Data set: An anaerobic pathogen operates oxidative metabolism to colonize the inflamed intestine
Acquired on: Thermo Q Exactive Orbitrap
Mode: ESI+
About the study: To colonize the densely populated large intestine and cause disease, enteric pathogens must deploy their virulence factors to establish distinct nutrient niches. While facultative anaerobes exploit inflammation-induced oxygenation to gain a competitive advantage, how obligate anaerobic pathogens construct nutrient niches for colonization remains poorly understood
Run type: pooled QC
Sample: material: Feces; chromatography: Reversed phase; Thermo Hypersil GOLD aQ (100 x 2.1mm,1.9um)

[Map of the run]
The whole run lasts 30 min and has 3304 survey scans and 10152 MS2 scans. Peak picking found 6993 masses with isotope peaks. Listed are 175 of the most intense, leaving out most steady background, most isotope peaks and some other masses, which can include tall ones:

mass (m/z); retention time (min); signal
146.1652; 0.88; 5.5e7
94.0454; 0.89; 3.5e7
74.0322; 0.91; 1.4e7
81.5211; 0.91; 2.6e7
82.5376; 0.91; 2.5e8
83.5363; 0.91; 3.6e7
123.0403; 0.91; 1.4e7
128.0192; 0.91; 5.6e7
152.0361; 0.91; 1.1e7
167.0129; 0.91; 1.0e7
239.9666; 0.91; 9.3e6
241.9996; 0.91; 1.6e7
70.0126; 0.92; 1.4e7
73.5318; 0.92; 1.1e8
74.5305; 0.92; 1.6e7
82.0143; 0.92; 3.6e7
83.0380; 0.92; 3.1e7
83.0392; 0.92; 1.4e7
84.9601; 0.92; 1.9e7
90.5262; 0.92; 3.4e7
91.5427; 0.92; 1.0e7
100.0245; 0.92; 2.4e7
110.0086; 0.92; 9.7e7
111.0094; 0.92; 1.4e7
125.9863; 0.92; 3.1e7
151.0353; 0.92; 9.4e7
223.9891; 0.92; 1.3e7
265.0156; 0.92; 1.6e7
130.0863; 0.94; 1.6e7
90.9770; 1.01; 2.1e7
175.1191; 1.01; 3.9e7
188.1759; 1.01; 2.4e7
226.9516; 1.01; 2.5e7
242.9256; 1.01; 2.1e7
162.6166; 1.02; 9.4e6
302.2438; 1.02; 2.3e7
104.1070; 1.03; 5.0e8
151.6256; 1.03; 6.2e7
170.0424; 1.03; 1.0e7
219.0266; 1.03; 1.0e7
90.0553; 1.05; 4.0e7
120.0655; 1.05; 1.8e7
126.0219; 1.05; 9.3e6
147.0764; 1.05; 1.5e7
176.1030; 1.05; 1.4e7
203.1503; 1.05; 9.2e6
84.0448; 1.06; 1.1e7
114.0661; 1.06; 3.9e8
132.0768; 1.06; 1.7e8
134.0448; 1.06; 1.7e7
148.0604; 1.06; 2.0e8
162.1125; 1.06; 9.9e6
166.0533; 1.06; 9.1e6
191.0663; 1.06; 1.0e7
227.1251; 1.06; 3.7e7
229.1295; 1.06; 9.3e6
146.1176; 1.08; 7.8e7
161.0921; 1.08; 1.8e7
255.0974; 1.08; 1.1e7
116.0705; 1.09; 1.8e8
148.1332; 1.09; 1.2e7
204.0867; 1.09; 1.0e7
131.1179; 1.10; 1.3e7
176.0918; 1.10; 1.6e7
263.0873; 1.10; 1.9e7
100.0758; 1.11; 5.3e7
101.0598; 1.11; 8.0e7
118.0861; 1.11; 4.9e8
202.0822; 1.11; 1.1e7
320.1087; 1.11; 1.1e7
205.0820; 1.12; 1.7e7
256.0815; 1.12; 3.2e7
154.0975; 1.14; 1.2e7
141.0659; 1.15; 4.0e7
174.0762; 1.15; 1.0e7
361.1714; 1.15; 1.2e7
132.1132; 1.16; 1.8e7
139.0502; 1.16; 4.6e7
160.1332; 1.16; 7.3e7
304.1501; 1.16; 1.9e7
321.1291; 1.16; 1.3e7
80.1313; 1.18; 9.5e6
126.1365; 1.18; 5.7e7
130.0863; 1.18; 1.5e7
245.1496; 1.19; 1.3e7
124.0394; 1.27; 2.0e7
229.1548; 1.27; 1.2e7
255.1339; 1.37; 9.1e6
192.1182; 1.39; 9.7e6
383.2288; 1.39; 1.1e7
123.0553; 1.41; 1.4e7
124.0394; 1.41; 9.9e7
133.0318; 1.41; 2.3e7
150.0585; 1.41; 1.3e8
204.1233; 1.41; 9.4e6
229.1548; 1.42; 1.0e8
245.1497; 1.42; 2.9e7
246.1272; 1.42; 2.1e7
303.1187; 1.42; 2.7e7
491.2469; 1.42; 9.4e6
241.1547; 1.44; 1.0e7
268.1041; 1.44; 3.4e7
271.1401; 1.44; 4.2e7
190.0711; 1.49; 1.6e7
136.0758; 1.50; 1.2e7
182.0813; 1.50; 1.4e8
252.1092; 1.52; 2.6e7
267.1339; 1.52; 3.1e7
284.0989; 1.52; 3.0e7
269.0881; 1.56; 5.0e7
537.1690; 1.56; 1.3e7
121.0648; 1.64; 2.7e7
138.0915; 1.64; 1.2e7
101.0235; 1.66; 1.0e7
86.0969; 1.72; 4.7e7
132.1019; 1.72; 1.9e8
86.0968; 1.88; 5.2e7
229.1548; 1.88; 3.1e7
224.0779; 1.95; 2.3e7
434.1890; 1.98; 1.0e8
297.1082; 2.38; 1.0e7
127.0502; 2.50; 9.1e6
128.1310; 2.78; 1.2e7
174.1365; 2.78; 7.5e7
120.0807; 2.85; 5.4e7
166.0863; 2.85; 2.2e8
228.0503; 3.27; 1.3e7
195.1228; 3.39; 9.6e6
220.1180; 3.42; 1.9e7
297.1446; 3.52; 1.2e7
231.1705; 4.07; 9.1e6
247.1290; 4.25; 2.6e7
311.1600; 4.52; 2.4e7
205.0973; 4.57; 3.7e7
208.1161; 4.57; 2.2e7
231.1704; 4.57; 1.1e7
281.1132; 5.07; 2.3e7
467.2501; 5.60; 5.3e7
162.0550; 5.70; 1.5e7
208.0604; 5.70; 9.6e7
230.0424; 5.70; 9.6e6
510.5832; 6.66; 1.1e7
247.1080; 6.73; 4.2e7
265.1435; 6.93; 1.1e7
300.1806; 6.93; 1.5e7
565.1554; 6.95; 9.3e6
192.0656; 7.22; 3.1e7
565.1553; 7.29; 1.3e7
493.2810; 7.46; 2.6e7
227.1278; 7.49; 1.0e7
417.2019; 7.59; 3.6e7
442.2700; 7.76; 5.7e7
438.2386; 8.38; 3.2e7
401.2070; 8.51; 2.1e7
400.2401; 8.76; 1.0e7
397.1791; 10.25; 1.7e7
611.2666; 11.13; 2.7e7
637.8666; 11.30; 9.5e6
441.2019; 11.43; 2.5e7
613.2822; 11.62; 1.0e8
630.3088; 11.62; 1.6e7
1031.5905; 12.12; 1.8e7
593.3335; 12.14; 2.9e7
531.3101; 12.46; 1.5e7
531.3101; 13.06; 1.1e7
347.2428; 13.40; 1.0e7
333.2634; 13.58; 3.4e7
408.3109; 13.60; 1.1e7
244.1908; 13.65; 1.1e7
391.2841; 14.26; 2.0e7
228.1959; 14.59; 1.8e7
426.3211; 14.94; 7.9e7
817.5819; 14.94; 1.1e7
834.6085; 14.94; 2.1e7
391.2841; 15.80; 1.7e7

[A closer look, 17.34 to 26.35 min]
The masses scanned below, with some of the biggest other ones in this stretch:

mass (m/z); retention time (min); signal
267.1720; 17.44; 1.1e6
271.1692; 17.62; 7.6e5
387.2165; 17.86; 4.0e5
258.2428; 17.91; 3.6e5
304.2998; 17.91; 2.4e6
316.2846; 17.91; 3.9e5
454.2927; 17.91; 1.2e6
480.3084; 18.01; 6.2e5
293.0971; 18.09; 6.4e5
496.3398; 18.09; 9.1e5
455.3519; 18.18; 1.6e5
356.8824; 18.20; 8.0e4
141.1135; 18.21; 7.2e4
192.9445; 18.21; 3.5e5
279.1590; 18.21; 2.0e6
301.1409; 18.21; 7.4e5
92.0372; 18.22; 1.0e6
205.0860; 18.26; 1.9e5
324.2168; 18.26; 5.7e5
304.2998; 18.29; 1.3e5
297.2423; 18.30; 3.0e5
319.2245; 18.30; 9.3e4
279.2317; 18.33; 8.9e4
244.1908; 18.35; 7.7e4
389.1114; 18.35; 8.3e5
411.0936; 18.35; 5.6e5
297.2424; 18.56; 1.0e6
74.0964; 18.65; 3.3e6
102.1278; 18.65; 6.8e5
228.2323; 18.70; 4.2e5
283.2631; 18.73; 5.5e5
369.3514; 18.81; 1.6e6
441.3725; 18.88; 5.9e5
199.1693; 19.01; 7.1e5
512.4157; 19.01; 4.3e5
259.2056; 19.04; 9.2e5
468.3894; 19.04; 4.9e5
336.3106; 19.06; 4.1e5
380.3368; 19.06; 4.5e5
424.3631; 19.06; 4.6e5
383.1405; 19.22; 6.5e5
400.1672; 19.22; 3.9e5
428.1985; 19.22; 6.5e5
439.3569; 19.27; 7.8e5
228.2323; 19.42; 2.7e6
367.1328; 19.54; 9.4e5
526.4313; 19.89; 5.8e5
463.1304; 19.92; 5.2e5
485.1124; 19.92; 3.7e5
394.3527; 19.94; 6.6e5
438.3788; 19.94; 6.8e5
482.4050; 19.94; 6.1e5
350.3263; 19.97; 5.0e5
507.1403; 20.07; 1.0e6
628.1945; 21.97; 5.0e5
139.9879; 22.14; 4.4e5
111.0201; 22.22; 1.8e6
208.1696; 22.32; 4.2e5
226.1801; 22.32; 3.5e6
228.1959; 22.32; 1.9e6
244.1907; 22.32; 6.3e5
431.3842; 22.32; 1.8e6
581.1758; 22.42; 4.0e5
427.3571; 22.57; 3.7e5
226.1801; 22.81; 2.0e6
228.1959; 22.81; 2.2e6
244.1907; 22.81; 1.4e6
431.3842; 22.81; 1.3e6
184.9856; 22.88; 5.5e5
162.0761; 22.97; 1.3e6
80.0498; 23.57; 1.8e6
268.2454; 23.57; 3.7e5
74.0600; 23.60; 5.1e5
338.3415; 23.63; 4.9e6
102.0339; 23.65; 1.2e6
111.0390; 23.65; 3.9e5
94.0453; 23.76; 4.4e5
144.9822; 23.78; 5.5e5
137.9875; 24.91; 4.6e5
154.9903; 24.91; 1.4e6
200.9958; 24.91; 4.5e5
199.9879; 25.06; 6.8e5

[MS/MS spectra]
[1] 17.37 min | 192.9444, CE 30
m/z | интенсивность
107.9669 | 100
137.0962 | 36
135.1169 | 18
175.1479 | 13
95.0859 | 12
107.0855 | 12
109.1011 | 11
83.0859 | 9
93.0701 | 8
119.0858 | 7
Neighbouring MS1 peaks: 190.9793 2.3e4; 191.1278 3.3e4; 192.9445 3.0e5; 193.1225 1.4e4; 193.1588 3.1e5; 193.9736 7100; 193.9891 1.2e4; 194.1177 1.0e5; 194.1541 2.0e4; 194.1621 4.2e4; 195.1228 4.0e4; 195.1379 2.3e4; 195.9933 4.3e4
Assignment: Formula: undetermined. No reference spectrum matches. The spectrum may be mixed.

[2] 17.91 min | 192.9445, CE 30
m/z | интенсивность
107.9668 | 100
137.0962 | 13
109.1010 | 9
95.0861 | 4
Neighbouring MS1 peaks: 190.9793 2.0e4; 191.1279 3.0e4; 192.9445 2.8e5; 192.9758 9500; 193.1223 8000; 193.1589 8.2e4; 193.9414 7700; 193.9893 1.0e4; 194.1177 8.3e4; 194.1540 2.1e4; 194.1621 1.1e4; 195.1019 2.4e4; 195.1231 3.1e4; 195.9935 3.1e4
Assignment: Formula: undetermined. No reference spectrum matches.

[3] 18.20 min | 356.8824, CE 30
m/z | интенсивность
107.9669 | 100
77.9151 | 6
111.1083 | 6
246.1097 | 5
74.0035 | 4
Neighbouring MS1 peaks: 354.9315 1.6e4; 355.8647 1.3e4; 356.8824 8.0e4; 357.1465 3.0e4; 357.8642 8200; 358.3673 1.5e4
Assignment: Likely inorganic or metal-containing ion. Confidence 0.65.

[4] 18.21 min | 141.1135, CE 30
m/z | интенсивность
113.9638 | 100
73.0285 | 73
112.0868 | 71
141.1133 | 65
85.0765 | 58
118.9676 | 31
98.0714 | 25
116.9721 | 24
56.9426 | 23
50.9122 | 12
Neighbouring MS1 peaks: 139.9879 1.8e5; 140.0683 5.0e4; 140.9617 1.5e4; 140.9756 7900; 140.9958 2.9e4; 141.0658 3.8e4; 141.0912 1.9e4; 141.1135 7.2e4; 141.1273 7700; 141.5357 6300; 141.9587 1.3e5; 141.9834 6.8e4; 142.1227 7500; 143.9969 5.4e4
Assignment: Composition C6H13N4+; not identified further. Some main peaks are unassigned, so the spectrum may be mixed. The spectrum may be mixed.

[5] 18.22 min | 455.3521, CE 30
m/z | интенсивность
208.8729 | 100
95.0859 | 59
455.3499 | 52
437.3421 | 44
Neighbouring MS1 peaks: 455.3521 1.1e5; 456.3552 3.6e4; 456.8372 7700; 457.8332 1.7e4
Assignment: Composition C30H47O3+; not identified further. Confidence 0.95.
Ranked candidates:
  Mangiferonic acid, CC(=CCCC(C)C1CCC2(C)C3CCC4C(C)(C)C(=O)CCC45CC35CCC12C)C(=O)O as [M+H]+, p=0.14
  CC(=CCCC(C)C1CCC2(C)C3C(=O)CC4C(C)(C)C(=O)CCC4(C)C3=CCC12C)CO as [M+H]+, p=0.08
  Ganoderic acid U, CC(=CCCC(C)C1CCC2(C)C3=C(CCC12C)C1(C)CCC(O)C(C)(C)C1CC3O)C(=O)O as [M+H-H2O]+, p=0.03
  none of these, p=0.75
Annotated peaks:
  455.3499 C30H47O3+ precursor
  437.3421 C30H45O2+ (H2O lost)
  95.0859 C7H11+

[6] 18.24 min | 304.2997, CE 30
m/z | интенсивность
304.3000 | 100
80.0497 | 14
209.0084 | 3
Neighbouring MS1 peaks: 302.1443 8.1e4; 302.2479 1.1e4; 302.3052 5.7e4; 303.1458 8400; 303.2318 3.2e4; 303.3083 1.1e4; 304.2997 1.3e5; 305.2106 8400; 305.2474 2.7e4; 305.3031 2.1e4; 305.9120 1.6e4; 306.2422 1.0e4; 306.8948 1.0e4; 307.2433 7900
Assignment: Composition C21H38N+; not identified further. Confidence 0.98. Class: Pyridines and derivatives. This scan alone may not settle the call.
Annotated peaks:
  304.3000 C21H38N+ precursor
  80.0497 C5H6N+

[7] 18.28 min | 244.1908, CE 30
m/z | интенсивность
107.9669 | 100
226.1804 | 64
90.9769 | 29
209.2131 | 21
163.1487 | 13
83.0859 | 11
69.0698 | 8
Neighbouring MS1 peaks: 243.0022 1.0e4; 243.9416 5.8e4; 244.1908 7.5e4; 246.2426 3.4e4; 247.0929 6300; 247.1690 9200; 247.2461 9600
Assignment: Likely formula C13H25NO3 ([M+H]+, ion C13H26NO3+). Some main peaks are unassigned, so the spectrum may be mixed.

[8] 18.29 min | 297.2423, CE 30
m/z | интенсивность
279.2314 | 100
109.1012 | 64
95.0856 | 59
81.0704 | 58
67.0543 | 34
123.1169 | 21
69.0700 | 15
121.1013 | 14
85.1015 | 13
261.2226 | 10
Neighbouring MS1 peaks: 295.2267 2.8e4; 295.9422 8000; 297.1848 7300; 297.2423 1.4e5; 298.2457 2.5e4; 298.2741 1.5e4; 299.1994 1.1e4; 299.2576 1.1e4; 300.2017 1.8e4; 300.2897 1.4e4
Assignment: Composition C18H33O3+; not identified further. This scan alone may not settle the call. Confidence 0.98.
Annotated peaks:
  279.2314 C18H31O2+ (H2O lost)
  123.1169 C9H15+ (C9H18O3 lost)
  121.1013 C9H13+ (C9H20O3 lost)
  109.1012 C8H13+ (C10H20O3 lost)
  95.0856 C7H11+
  85.1015 C6H13+
  81.0704 C6H9+
  69.0700 C5H9+
  67.0543 C5H7+

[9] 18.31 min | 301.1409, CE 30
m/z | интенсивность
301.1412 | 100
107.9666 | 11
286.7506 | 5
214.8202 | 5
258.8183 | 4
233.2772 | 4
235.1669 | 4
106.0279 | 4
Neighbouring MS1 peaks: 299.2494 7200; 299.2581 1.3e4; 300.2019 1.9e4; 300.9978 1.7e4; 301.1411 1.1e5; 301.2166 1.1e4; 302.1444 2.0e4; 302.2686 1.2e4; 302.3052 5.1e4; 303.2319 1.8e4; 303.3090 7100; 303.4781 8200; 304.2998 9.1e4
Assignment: Ion formula probably C16H22NaO4+. This scan alone may not settle the call.

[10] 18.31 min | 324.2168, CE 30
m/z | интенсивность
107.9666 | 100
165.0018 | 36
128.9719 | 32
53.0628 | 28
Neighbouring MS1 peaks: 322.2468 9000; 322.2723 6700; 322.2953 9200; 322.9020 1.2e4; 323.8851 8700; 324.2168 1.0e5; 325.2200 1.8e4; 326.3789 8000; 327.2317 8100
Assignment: Ion formula probably C18H30NO4+. Some main peaks are unassigned, so the spectrum may be mixed.

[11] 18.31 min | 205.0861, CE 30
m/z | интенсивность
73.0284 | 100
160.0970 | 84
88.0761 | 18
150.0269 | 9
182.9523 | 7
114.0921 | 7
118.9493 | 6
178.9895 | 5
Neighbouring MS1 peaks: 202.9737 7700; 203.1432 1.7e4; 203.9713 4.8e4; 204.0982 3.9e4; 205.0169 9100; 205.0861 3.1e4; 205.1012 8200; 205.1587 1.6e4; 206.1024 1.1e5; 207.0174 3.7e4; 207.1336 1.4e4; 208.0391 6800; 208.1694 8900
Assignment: Ion formula probably C12H13O3+. Some main peaks are unassigned, so the spectrum may be mixed. The spectrum may be mixed.

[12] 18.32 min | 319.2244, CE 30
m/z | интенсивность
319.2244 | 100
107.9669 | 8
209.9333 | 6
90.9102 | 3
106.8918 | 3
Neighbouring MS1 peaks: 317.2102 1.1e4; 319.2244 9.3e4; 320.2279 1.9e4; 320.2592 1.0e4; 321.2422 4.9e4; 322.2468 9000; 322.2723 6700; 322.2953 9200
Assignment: Composition C18H32NaO3+; not identified further. This ion alone may not settle the call.

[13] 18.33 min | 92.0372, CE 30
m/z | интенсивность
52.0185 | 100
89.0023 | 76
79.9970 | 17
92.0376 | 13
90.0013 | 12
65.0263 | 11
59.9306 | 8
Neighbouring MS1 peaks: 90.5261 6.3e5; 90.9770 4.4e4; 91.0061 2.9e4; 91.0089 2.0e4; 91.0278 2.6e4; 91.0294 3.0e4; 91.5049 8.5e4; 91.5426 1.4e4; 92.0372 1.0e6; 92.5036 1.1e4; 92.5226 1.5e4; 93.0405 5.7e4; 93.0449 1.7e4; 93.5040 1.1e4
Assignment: Precursor loses HCN to 65.0263. Low-mass fragments fit 52.0185 C3H2N+. Formula: undetermined. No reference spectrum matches.

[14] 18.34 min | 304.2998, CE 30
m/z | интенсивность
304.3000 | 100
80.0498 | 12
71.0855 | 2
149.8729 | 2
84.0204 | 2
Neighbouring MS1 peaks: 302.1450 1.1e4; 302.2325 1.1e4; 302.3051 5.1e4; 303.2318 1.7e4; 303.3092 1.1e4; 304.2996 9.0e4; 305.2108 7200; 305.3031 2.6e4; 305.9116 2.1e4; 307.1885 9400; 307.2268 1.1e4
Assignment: [M]+ of C21H38N; probably Cetylpyridinium, CCCCCCCCCCCCCCCC[n+]1ccccc1 or a near isomer. Confidence 0.83. Class: Pyridines and derivatives.
Ranked candidates for C21H38N [M]+:
  Cetylpyridinium, CCCCCCCCCCCCCCCC[n+]1ccccc1, p=0.48
  1-[(4S)-4-methylpentadecyl]pyridin-1-ium, CCCCCCCCCCCC(C)CCC[n+]1ccccc1, p=0.03
  1-(3-methylpentadecyl)pyridin-1-ium, CCCCCCCCCCCCC(C)CC[n+]1ccccc1, p=0.03
  none of these, p=0.46
Annotated peaks:
  304.3000 C21H38N+ precursor
  80.0498 C5H6N+
  71.0855 C5H11+

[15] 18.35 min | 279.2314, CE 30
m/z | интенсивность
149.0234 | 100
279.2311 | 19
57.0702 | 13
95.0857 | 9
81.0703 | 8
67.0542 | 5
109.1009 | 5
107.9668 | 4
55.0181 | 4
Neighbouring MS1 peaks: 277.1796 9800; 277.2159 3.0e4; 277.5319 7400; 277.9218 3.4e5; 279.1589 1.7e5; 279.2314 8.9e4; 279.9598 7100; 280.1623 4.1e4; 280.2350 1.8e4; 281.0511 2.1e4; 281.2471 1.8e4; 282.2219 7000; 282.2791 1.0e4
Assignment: Elutes with scan 8, which has this ion among its fragments, so it may be a piece formed before the scan. From this scan alone: Composition C18H31O2+; not identified further. Some main peaks are unassigned, so the spectrum may be mixed. The spectrum may be mixed.

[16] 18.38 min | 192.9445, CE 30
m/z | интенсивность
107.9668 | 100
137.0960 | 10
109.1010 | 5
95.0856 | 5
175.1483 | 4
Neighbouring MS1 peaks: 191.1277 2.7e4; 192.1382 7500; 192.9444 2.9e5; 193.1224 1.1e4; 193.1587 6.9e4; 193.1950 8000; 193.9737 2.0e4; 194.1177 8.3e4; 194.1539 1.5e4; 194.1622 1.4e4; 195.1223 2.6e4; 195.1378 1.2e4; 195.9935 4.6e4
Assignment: Formula: undetermined. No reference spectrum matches.

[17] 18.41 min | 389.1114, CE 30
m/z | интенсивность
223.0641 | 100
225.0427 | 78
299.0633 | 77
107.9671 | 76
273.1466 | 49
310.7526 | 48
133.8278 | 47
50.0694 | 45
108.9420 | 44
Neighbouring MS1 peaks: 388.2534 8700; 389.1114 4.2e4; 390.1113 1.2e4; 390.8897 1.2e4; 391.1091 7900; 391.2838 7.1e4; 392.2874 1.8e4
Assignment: Likely siloxane background ion. Confidence 0.66.

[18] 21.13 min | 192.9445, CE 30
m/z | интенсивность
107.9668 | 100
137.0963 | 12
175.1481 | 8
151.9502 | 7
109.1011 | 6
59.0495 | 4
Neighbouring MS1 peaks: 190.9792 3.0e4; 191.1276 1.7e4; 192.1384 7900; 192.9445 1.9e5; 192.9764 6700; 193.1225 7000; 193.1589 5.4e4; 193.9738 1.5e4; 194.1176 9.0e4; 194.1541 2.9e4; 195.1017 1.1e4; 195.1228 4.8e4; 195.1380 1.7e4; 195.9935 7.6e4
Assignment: Formula: undetermined. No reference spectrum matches.

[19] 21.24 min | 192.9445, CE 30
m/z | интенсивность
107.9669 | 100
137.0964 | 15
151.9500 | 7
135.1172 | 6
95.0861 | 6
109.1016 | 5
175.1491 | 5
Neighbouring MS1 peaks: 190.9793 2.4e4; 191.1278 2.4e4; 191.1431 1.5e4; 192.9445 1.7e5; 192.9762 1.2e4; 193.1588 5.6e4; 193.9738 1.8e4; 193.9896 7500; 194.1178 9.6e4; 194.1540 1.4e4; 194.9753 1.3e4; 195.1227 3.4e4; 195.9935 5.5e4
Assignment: Formula: undetermined. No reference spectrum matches.

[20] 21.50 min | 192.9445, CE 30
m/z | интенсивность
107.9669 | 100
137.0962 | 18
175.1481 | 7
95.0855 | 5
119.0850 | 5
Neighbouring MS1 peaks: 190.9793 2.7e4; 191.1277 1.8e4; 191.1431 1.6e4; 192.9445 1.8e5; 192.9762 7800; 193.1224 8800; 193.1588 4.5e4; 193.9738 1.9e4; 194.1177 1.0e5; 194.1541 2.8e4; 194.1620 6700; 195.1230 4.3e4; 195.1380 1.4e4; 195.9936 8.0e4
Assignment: Formula: undetermined. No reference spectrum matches.

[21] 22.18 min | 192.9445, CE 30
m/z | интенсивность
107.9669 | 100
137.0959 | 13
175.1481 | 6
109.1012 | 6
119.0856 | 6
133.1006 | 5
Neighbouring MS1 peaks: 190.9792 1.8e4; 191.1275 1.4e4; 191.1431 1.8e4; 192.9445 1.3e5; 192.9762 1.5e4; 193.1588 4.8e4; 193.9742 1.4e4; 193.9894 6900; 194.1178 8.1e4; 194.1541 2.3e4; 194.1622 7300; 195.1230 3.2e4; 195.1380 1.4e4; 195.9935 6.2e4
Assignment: Formula: undetermined. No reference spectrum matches.

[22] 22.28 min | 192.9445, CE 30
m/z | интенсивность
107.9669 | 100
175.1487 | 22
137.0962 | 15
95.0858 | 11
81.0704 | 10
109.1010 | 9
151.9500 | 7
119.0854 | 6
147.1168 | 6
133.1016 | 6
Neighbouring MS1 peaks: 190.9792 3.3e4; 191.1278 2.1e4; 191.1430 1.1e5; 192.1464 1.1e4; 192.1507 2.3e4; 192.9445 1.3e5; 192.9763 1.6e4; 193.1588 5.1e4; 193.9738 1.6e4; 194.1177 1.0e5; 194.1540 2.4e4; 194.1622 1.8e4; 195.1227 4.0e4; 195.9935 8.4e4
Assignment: Formula: undetermined. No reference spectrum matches.

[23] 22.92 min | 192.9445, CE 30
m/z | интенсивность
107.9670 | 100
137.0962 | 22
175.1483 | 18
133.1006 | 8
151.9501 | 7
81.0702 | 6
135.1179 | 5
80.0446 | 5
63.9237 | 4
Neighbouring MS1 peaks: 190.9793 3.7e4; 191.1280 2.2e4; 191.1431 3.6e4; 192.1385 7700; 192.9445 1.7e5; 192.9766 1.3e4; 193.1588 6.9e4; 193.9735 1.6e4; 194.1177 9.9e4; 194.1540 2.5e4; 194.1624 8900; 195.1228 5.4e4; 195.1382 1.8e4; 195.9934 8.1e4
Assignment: Formula: undetermined. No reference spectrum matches.

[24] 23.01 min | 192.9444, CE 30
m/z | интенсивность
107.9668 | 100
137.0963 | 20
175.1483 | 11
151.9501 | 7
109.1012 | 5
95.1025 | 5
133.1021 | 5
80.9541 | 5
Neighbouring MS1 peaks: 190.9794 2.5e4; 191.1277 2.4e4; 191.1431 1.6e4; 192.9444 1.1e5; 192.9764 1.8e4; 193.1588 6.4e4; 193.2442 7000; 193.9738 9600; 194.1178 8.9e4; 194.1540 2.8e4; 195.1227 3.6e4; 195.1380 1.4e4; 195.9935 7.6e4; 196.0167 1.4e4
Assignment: Formula: undetermined. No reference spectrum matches.

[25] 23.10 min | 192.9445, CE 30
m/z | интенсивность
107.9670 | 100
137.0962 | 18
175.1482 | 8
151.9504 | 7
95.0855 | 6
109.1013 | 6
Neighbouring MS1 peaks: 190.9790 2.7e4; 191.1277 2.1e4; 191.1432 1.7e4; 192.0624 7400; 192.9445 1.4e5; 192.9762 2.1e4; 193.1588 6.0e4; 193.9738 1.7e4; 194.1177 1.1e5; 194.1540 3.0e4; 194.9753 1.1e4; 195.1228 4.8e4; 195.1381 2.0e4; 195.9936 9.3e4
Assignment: Formula: undetermined. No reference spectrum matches.

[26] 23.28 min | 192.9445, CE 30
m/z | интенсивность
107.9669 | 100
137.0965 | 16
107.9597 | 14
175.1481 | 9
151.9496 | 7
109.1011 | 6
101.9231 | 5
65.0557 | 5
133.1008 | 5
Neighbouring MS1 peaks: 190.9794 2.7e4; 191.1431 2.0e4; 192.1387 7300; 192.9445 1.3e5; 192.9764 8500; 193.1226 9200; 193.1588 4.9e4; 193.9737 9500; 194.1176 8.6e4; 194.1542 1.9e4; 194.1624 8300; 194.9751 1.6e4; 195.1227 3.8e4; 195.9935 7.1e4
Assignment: Formula: undetermined. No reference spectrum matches.

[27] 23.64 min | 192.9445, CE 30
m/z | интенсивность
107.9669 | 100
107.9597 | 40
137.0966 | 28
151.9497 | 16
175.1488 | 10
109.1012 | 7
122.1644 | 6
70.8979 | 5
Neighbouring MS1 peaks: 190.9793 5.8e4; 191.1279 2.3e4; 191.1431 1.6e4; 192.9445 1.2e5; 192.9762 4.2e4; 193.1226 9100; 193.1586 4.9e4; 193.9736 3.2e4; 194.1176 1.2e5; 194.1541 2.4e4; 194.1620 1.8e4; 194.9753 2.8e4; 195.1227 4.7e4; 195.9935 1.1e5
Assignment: Formula: undetermined. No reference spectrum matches.

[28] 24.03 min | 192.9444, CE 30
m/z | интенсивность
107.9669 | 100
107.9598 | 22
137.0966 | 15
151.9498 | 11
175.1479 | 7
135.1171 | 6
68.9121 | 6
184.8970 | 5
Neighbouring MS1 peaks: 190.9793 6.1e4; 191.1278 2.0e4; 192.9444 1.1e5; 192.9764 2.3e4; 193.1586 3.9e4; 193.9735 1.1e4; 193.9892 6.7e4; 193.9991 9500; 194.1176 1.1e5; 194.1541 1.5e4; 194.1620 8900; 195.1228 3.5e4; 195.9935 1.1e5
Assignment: Likely inorganic or metal-containing ion. This scan alone may not settle the call. Confidence 0.78.

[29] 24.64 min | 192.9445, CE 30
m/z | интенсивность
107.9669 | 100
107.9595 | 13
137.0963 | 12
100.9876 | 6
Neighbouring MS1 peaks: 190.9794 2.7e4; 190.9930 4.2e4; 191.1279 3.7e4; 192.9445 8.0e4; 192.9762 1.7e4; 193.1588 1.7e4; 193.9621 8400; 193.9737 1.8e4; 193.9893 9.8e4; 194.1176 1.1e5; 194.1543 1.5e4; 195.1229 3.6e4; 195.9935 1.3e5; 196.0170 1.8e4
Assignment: Likely inorganic or metal-containing ion. Confidence 0.80.

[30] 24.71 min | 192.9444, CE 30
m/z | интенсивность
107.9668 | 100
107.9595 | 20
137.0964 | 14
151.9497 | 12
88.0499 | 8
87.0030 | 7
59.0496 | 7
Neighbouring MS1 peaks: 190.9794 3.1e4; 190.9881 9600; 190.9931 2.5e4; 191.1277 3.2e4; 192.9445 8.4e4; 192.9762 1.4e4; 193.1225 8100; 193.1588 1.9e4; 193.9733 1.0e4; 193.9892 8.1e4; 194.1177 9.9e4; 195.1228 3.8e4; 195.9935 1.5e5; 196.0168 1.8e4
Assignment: Likely inorganic or metal-containing ion. This scan alone may not settle the call. Confidence 0.78.

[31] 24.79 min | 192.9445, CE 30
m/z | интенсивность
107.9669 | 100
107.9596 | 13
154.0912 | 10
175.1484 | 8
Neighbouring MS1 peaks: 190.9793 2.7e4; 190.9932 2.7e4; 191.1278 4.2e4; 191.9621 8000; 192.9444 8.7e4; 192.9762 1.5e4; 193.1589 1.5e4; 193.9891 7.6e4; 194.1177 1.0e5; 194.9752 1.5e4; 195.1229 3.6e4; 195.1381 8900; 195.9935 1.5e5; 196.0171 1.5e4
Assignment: Likely inorganic or metal-containing ion. This scan alone may not settle the call. Confidence 0.78.

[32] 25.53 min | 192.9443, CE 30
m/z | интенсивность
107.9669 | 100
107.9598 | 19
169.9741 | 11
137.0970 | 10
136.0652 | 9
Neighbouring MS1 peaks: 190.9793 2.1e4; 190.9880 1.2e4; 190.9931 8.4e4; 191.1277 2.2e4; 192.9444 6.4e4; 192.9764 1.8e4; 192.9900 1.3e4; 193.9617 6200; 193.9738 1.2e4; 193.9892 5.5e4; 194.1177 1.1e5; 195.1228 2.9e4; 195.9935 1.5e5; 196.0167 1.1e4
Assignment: Likely inorganic or metal-containing ion. Confidence 0.80.

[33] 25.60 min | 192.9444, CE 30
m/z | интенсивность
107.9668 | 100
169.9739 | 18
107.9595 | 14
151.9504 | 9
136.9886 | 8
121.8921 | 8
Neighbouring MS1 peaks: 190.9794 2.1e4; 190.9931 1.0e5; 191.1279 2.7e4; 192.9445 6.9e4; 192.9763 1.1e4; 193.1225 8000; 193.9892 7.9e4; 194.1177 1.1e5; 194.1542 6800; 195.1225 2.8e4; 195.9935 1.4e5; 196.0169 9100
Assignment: Likely inorganic or metal-containing ion. Confidence 0.80.

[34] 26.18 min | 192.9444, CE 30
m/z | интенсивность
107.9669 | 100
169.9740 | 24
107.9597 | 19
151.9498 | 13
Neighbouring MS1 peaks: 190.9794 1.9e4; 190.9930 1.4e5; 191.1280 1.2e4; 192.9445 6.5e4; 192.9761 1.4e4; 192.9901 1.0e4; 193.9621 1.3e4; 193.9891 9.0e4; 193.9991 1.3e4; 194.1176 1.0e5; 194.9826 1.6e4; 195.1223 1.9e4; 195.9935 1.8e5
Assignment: Likely inorganic or metal-containing ion. Confidence 0.80.

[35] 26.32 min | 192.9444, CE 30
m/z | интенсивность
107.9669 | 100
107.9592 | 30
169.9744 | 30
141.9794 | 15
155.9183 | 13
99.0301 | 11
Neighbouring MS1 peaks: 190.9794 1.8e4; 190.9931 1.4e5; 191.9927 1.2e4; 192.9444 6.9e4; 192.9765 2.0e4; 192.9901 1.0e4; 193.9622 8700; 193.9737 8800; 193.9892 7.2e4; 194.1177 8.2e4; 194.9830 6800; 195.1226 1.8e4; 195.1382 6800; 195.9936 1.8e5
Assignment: Likely inorganic or metal-containing ion. Confidence 0.80.

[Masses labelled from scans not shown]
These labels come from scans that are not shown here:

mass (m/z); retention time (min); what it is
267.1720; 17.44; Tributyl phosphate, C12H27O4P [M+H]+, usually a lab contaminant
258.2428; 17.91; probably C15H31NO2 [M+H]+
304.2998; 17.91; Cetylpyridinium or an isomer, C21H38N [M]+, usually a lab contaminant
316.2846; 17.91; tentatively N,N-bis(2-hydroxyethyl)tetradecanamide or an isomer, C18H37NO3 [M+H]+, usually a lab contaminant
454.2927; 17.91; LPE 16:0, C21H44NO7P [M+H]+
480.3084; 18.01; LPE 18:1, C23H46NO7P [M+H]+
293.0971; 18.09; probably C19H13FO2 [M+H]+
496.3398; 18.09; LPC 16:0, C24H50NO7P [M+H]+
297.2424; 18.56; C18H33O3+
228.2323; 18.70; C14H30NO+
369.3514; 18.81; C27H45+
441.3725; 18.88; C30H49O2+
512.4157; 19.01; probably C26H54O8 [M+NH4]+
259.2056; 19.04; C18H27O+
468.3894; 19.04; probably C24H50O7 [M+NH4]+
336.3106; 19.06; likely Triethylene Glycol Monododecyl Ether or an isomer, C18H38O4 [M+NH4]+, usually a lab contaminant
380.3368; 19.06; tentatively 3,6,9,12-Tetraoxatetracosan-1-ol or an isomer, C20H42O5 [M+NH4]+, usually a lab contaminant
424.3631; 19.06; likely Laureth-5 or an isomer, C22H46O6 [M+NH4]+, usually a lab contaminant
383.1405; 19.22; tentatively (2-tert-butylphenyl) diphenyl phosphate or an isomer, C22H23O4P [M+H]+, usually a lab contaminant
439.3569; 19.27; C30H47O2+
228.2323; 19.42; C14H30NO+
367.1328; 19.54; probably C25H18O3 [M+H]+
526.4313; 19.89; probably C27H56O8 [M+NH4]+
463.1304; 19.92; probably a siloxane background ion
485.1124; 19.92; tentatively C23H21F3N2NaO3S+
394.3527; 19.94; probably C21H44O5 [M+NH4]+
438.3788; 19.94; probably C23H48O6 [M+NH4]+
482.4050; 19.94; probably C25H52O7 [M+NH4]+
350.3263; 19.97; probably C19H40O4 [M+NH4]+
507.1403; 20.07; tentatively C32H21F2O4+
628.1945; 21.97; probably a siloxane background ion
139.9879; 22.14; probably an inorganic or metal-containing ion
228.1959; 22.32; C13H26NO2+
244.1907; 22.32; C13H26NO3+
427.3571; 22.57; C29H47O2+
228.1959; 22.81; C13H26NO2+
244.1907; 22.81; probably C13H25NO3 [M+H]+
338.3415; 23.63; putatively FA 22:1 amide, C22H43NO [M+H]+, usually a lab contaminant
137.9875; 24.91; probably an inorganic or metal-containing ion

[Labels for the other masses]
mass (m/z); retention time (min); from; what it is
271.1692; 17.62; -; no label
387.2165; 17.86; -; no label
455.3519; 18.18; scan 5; C30H47O3+
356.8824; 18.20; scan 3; probably an inorganic or metal-containing ion
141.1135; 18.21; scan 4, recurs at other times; probably C6H13N4+ (the spectrum may be mixed) (perhaps background, or a peak's tail)
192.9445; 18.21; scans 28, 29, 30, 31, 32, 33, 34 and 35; probably an inorganic or metal-containing ion
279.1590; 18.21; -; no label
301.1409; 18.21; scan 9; tentatively C16H22NaO4+
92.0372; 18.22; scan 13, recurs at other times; no label (perhaps background, or a peak's tail)
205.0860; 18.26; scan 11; tentatively C12H13O3+ (the spectrum may be mixed)
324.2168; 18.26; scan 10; tentatively C18H30NO4+ (the spectrum may be mixed)
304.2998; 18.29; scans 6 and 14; likely Cetylpyridinium or an isomer, C21H38N [M]+, usually a lab contaminant
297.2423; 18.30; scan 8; probably C18H33O3+
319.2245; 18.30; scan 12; probably C18H32NaO3+
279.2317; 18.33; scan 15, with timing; C18H31O2+, probably an in-source fragment of the molecule that gives 297.2423 (C18H33O3+)
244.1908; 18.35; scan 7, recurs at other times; probably C13H25NO3 [M+H]+ (the spectrum may be mixed) (perhaps background, or a peak's tail)
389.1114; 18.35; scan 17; probably a siloxane background ion
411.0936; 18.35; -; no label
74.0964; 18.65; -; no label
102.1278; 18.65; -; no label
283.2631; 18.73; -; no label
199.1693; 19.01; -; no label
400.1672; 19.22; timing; probably [M+NH4]+ of the molecule that gives 383.1405 (tentatively (2-tert-butylphenyl) diphenyl phosphate or an isomer), usually a lab contaminant
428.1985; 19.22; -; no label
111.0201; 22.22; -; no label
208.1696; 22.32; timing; probably [M+H-2H2O]+ of the molecule that gives 244.1907 (C13H25NO3)
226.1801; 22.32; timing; probably [M+H-H2O]+ of the molecule that gives 244.1907 (C13H25NO3)
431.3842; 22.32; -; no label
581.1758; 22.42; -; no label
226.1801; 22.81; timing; probably [M+H-H2O]+ of the molecule that gives 244.1907 (C13H25NO3)
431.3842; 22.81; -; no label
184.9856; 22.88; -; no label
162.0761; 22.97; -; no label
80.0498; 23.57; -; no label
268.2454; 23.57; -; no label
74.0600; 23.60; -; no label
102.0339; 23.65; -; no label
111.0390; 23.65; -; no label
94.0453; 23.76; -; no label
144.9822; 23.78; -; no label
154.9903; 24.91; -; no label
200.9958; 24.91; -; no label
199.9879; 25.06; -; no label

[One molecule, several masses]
- At 19.22 min, 2 masses probably come from one molecule, tentatively (2-tert-butylphenyl) diphenyl phosphate or an isomer (C22H23O4P), usually a lab contaminant: 383.1405 [M+H]+ and 400.1672 [M+NH4]+.
- At 22.32 min, 3 masses probably come from one molecule, C13H25NO3: 244.1907 [M+H]+, 226.1801 [M+H-H2O]+ and 208.1696 [M+H-2H2O]+.
- At 22.81 min, 2 masses probably come from one molecule, C13H25NO3: 244.1907 [M+H]+ and 226.1801 [M+H-H2O]+.